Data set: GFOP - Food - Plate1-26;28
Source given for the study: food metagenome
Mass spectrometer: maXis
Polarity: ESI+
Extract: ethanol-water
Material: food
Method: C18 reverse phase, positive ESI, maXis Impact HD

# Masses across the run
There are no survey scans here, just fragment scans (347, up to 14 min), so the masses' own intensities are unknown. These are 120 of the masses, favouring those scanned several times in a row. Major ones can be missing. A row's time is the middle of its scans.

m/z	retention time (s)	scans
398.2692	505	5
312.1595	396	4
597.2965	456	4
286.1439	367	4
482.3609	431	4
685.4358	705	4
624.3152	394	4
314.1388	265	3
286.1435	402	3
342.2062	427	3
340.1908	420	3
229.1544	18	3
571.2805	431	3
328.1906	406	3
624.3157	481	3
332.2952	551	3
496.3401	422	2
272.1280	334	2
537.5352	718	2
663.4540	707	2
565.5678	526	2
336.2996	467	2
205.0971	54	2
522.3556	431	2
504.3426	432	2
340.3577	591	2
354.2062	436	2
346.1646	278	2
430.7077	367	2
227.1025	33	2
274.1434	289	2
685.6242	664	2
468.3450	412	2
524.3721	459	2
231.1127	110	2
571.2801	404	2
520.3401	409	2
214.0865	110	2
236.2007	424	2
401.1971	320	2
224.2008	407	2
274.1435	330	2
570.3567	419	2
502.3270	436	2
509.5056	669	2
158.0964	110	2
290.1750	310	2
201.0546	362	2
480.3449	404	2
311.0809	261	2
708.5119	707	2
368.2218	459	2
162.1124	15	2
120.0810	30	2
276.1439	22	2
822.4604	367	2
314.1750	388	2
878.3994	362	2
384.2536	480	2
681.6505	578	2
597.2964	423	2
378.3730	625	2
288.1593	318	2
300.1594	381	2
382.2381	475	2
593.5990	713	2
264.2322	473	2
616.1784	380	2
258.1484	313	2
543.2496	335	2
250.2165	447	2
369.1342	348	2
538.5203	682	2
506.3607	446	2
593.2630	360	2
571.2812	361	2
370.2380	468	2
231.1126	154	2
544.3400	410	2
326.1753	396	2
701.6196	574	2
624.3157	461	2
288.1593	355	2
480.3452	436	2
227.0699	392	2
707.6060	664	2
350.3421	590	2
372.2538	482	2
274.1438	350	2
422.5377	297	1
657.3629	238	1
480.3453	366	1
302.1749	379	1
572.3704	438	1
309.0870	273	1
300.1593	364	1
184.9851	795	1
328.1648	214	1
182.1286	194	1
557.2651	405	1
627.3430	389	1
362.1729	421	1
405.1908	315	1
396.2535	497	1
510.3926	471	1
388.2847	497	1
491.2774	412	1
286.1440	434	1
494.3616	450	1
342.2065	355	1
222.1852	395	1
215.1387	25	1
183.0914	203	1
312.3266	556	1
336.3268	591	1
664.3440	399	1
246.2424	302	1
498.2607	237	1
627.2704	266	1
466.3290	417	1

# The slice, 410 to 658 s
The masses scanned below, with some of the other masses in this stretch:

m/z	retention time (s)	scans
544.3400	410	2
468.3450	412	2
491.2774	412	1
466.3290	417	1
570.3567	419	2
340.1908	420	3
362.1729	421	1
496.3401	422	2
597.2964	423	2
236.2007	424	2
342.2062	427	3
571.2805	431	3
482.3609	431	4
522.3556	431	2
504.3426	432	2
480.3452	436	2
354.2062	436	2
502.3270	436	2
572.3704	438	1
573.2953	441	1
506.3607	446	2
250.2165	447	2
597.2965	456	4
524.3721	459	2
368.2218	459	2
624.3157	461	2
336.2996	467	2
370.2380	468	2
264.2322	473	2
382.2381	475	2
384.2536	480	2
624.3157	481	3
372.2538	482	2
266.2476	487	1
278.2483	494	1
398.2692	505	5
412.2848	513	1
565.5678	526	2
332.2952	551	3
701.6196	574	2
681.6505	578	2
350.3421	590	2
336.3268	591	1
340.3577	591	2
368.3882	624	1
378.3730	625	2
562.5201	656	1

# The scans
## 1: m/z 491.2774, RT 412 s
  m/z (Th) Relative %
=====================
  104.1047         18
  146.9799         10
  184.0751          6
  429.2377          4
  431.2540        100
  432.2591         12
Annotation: Tentative composition C29H40NaO5+.

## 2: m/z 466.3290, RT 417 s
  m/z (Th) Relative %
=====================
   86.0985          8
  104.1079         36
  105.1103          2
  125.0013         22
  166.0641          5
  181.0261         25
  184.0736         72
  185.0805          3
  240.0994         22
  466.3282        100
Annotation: Ion C23H49NO6P+, likely [M+H]+ of C23H48NO6P; structure open. Likely class: Glycerophospholipids.
Annotated peaks:
  104.1079: C5H14NO+
  181.0261: C5H10O5P+
  184.0736: C5H15NO4P+
  240.0994: C8H19NO5P+
  466.3282: C23H49NO6P+ precursor

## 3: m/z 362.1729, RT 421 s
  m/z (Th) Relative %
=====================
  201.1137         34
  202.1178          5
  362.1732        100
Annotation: Composition C21H25NNaO3+; not identified further. Another ion of the same compound would help confirm this.

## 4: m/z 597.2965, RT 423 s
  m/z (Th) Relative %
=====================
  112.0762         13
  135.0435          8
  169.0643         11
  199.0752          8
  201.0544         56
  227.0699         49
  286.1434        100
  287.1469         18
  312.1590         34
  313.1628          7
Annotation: Composition C36H41N2O6+; not identified further. Likely class: Benzodioxoles.
Annotated peaks:
  112.0762: C6H10NO+
  135.0435: C8H7O2+
  169.0643: C12H9O+
  199.0752: C13H11O2+
  201.0544: C12H9O3+
  227.0699: C14H11O3+
  286.1434: C17H20NO3+
  312.1590: C19H22NO3+

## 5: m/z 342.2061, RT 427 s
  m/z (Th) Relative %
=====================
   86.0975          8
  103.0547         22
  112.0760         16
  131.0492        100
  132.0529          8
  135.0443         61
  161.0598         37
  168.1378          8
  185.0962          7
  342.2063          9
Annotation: Composition C21H28NO3+; not identified further. Likely class: Benzodioxoles.
Annotated peaks:
  86.0975: C5H12N+
  103.0547: C8H7+
  112.0760: C6H10NO+
  131.0492: C9H7O+
  135.0443: C8H7O2+
  161.0598: C10H9O2+
  168.1378: C10H18NO+
  185.0962: C13H13O+
  342.2063: C21H28NO3+ precursor

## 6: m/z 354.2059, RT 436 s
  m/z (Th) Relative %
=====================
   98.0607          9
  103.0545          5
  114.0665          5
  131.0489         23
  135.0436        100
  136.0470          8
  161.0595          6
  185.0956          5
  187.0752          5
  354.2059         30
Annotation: Composition C22H28NO3+; not identified further. Likely class: Benzodioxoles.
Annotated peaks:
  98.0607: C5H8NO+
  103.0545: C8H7+
  131.0489: C9H7O+
  135.0436: C8H7O2+
  161.0595: C10H9O2+
  185.0956: C13H13O+
  187.0752: C12H11O2+
  354.2059: C22H28NO3+ precursor

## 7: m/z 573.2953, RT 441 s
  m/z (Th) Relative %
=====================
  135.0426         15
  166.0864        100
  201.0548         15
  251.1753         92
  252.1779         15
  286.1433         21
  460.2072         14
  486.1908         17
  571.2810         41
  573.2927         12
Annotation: Ion C34H41N2O6+, likely [M+H]+ of C34H40N2O6; structure open. Likely class: Benzodioxoles.
Annotated peaks:
  166.0864: C9H12NO2+
  201.0548: C12H9O3+
  251.1753: C14H23N2O2+
  286.1433: C17H20NO3+
  486.1908: C29H28NO6+ (loss of C5H13N)
  573.2927: C34H41N2O6+ precursor
Structure candidates for C34H40N2O6 [M+H]+, most likely first:
  O=C(C1C=CC(c2ccc3c(c2)OCO3)C(C(=O)N2CCCCC2)C1CCc1ccc2c(c1)OCO2)N1CCCCC1 0.05
  O=C(C1C(C=Cc2ccc3c(c2)OCO3)C(CCc2ccc3c(c2)OCO3)C1C(=O)N1CCCCC1)N1CCCCC1 (in silico) 0.04
  O=C(C=CC1C(CCc2ccc3c(c2)OCO3)C(C(=O)N2CCCCC2)C1c1ccc2c(c1)OCO2)N1CCCCC1 0.03
  other 0.88

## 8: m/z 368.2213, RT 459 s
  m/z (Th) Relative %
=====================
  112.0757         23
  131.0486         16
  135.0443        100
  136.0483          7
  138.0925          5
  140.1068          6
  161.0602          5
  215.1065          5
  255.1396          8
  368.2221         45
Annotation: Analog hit: Pipernonaline | O=C(C=CCCCCC=Cc1ccc2c(c1)OCO2)N1CCCCC1 | [M+H]+ | delta +26.0157 | +C2H2. Likely C23H29NO3, observed as [M+H]+. The scaffold is a hypothesis.
Annotated peaks:
  112.0757: C6H10NO+
  131.0486: C9H7O+
  135.0443: C8H7O2+
  161.0602: C10H9O2+
  215.1065: C14H15O2+
  368.2221: C23H30NO3+ precursor

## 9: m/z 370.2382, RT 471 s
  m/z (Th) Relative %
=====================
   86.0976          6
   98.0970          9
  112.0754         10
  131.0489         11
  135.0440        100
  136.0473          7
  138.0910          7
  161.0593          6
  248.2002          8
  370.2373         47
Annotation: Composition C23H32NO3+; not identified further. Likely class: Benzodioxoles.
Annotated peaks:
  98.0970: C6H12N+
  112.0754: C6H10NO+
  131.0489: C9H7O+
  135.0440: C8H7O2+
  138.0910: C8H12NO+
  161.0593: C10H9O2+
  248.2002: C16H26NO+
  370.2373: C23H32NO3+ precursor

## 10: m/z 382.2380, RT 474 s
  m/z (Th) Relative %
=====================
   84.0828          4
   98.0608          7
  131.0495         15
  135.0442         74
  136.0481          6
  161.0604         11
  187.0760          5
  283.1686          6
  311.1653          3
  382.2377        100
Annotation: Composition C24H32NO3+; not identified further. Likely class: Benzodioxoles.
Annotated peaks:
  98.0608: C5H8NO+
  131.0495: C9H7O+
  135.0442: C8H7O2+
  161.0604: C10H9O2+
  187.0760: C12H11O2+
  283.1686: C19H23O2+ (loss of C5H9NO)
  311.1653: C20H23O3+ (loss of C4H9N)
  382.2377: C24H32NO3+ precursor

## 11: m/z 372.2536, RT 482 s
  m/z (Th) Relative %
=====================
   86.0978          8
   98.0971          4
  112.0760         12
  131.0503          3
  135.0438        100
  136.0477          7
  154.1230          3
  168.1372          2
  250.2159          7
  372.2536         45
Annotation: Ion C23H34NO3+, likely [M+H]+ of C23H33NO3; structure open. Likely class: Benzodioxoles.
Annotated peaks:
  98.0971: C6H12N+
  112.0760: C6H10NO+
  135.0438: C8H7O2+
  250.2159: C16H28NO+
  372.2536: C23H34NO3+ precursor
Structure candidates for C23H33NO3 [M+H]+, most likely first:
  11-(1,3-benzodioxol-5-yl)-1-piperidin-1-ylundec-10-en-1-one, O=C(CCCCCCCCC=Cc1ccc2c(c1)OCO2)N1CCCCC1 (in silico) 0.22
  other 0.78

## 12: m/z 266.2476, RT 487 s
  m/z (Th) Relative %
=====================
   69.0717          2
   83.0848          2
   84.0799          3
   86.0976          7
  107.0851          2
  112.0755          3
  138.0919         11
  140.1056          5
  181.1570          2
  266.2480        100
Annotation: Composition C17H32NO+; not identified further.
Annotated peaks:
  83.0848: C6H11+
  84.0799: C5H10N+
  107.0851: C8H11+
  112.0755: C6H10NO+
  138.0919: C8H12NO+
  266.2480: C17H32NO+ precursor

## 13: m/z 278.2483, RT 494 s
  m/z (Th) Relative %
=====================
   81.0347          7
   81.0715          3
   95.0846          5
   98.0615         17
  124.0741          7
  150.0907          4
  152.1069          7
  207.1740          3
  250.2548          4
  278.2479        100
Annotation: Composition C18H32NO+; not identified further. A better scan would help confirm this.

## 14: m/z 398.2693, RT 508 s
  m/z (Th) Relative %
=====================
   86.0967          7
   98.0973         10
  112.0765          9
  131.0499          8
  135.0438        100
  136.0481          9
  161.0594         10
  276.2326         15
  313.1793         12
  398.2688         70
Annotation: [M+H]+ of C25H35NO3; a weak lead is O=C(C=CCCCCCCCCC=Cc1ccc2c(c1)OCO2)N1CCCCC1 or something close to it. Likely class: Benzodioxoles.
Annotated peaks:
  86.0967: C5H12N+
  98.0973: C6H12N+
  112.0765: C6H10NO+
  131.0499: C9H7O+
  135.0438: C8H7O2+
  161.0594: C10H9O2+
  276.2326: C18H30NO+
  313.1793: C20H25O3+ (loss of C5H11N)
  398.2688: C25H36NO3+ precursor

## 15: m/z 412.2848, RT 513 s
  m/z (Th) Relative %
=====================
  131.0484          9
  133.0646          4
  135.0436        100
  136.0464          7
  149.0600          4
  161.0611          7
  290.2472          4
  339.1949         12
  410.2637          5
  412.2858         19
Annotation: [M+H]+ of Brachystamide b (C26H37NO3); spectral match. CC(C)CNC(=O)C=CC=CCCCCCCCCC=Cc1ccc2c(c1)OCO2 Chain, branch and double-bond positions are not determined. (Organoheterocyclic compounds / Benzodioxoles).
Annotated peaks:
  131.0484: C9H7O+
  133.0646: C9H9O+
  135.0436: C8H7O2+
  149.0600: C9H9O2+
  290.2472: C19H32NO+
  339.1949: C22H27O3+ (loss of C4H11N)
  412.2858: C26H38NO3+ precursor

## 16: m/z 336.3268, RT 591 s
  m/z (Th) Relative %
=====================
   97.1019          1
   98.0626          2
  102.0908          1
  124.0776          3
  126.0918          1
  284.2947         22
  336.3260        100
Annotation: Candidate ion formulas, none certain: C22H42NO+ 0.70. If right, neutral C22H41NO, [M+H]+. Assuming C22H42NO+: assigned ions: 284.2947 C18H38NO+, 126.0918 C7H12NO+, 97.1019 C7H13+.

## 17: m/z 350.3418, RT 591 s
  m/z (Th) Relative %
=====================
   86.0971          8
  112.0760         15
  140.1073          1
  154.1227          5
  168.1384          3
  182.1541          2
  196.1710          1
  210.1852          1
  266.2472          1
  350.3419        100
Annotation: Probably FA 18:1 amide of piperidine, C23H43NO, as [M+H]+.
Annotated peaks:
  86.0971: C5H12N+
  112.0760: C6H10NO+
  140.1073: C8H14NO+
  154.1227: C9H16NO+
  168.1384: C10H18NO+
  182.1541: C11H20NO+
  210.1852: C13H24NO+
  266.2472: C17H32NO+ (loss of C6H12)
  350.3419: C23H44NO+ precursor

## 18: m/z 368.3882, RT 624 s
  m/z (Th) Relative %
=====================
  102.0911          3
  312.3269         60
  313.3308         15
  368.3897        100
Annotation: Composition C24H50NO+; not identified further.
Annotated peaks:
  102.0911: C5H12NO+
  312.3269: C20H42NO+ (loss of C4H8)
  368.3897: C24H50NO+ precursor
Structure candidates for C24H49NO [M+H]+, most likely first:
  N-butylicosanamide, CCCCCCCCCCCCCCCCCCCC(=O)NCCCC 0.07
  N-tert-butylicosanamide, CCCCCCCCCCCCCCCCCCCC(=O)NC(C)(C)C 0.03
  other 0.90

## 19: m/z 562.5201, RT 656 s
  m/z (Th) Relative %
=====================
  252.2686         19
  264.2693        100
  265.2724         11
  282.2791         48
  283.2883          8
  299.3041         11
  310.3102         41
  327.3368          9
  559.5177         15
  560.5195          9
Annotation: Fragments are those of a ceramide. Mass fits Cer 18:1;O2/18:2, C36H67NO3, as [M+H]+.
Annotated peaks:
  252.2686: C17H34N+
  264.2693: C18H34N+
  282.2791: C18H36NO+
  310.3102: C20H40NO+

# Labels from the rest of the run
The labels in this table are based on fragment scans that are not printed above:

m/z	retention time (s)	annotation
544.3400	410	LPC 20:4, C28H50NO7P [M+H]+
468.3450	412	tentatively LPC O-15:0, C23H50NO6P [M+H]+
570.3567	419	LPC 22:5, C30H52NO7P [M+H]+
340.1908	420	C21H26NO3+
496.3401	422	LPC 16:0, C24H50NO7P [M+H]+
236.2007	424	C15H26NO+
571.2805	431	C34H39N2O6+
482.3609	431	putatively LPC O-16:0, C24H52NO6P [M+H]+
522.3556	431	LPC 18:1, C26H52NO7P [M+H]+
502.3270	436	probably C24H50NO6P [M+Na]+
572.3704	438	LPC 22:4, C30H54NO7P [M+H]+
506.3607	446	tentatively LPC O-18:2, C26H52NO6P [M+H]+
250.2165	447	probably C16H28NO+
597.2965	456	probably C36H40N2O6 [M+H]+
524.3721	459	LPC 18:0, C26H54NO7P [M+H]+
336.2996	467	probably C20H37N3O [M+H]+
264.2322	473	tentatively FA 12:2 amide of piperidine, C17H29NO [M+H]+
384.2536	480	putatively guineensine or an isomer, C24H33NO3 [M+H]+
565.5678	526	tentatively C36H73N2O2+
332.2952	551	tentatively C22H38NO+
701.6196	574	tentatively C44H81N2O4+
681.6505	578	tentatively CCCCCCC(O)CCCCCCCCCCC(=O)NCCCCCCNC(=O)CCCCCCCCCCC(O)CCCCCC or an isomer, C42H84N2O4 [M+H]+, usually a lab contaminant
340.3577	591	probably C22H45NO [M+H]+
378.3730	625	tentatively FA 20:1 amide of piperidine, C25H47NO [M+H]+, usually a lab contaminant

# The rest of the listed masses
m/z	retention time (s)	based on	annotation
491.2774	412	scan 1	tentatively C29H40NaO5+
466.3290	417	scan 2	probably C23H48NO6P [M+H]+
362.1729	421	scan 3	probably C21H25NNaO3+
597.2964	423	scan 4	C36H41N2O6+
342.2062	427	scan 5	C21H28NO3+
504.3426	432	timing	probably [M+Na]+ of the molecule that gives 482.3609 (putatively LPC O-16:0)
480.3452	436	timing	probably [M+H]+ of the molecule that gives 502.3270 (C24H50NO6P)
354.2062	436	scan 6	C22H28NO3+
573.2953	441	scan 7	probably C34H40N2O6 [M+H]+
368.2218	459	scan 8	probably C23H29NO3 [M+H]+
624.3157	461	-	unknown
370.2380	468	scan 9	C23H32NO3+
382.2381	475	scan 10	C24H32NO3+
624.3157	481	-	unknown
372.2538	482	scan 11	probably C23H33NO3 [M+H]+
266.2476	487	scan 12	C17H32NO+
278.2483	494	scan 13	probably C18H32NO+
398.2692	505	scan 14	tentatively O=C(C=CCCCCCCCCC=Cc1ccc2c(c1)OCO2)N1CCCCC1 or an isomer, C25H35NO3 [M+H]+
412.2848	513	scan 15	putatively Brachystamide b or an isomer, C26H37NO3 [M+H]+
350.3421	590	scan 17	likely FA 18:1 amide of piperidine, C23H43NO [M+H]+
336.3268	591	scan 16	unknown
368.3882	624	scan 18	C24H50NO+
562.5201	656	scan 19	Cer 18:1;O2/18:2, C36H67NO3 [M+H]+

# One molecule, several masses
- At 431 s, 2 masses probably come from one molecule, putatively LPC O-16:0 (C24H52NO6P): 482.3609 [M+H]+ and 504.3426 [M+Na]+.
- At 436 s, 2 masses probably come from one molecule, C24H50NO6P: 502.3270 [M+Na]+ and 480.3452 [M+H]+.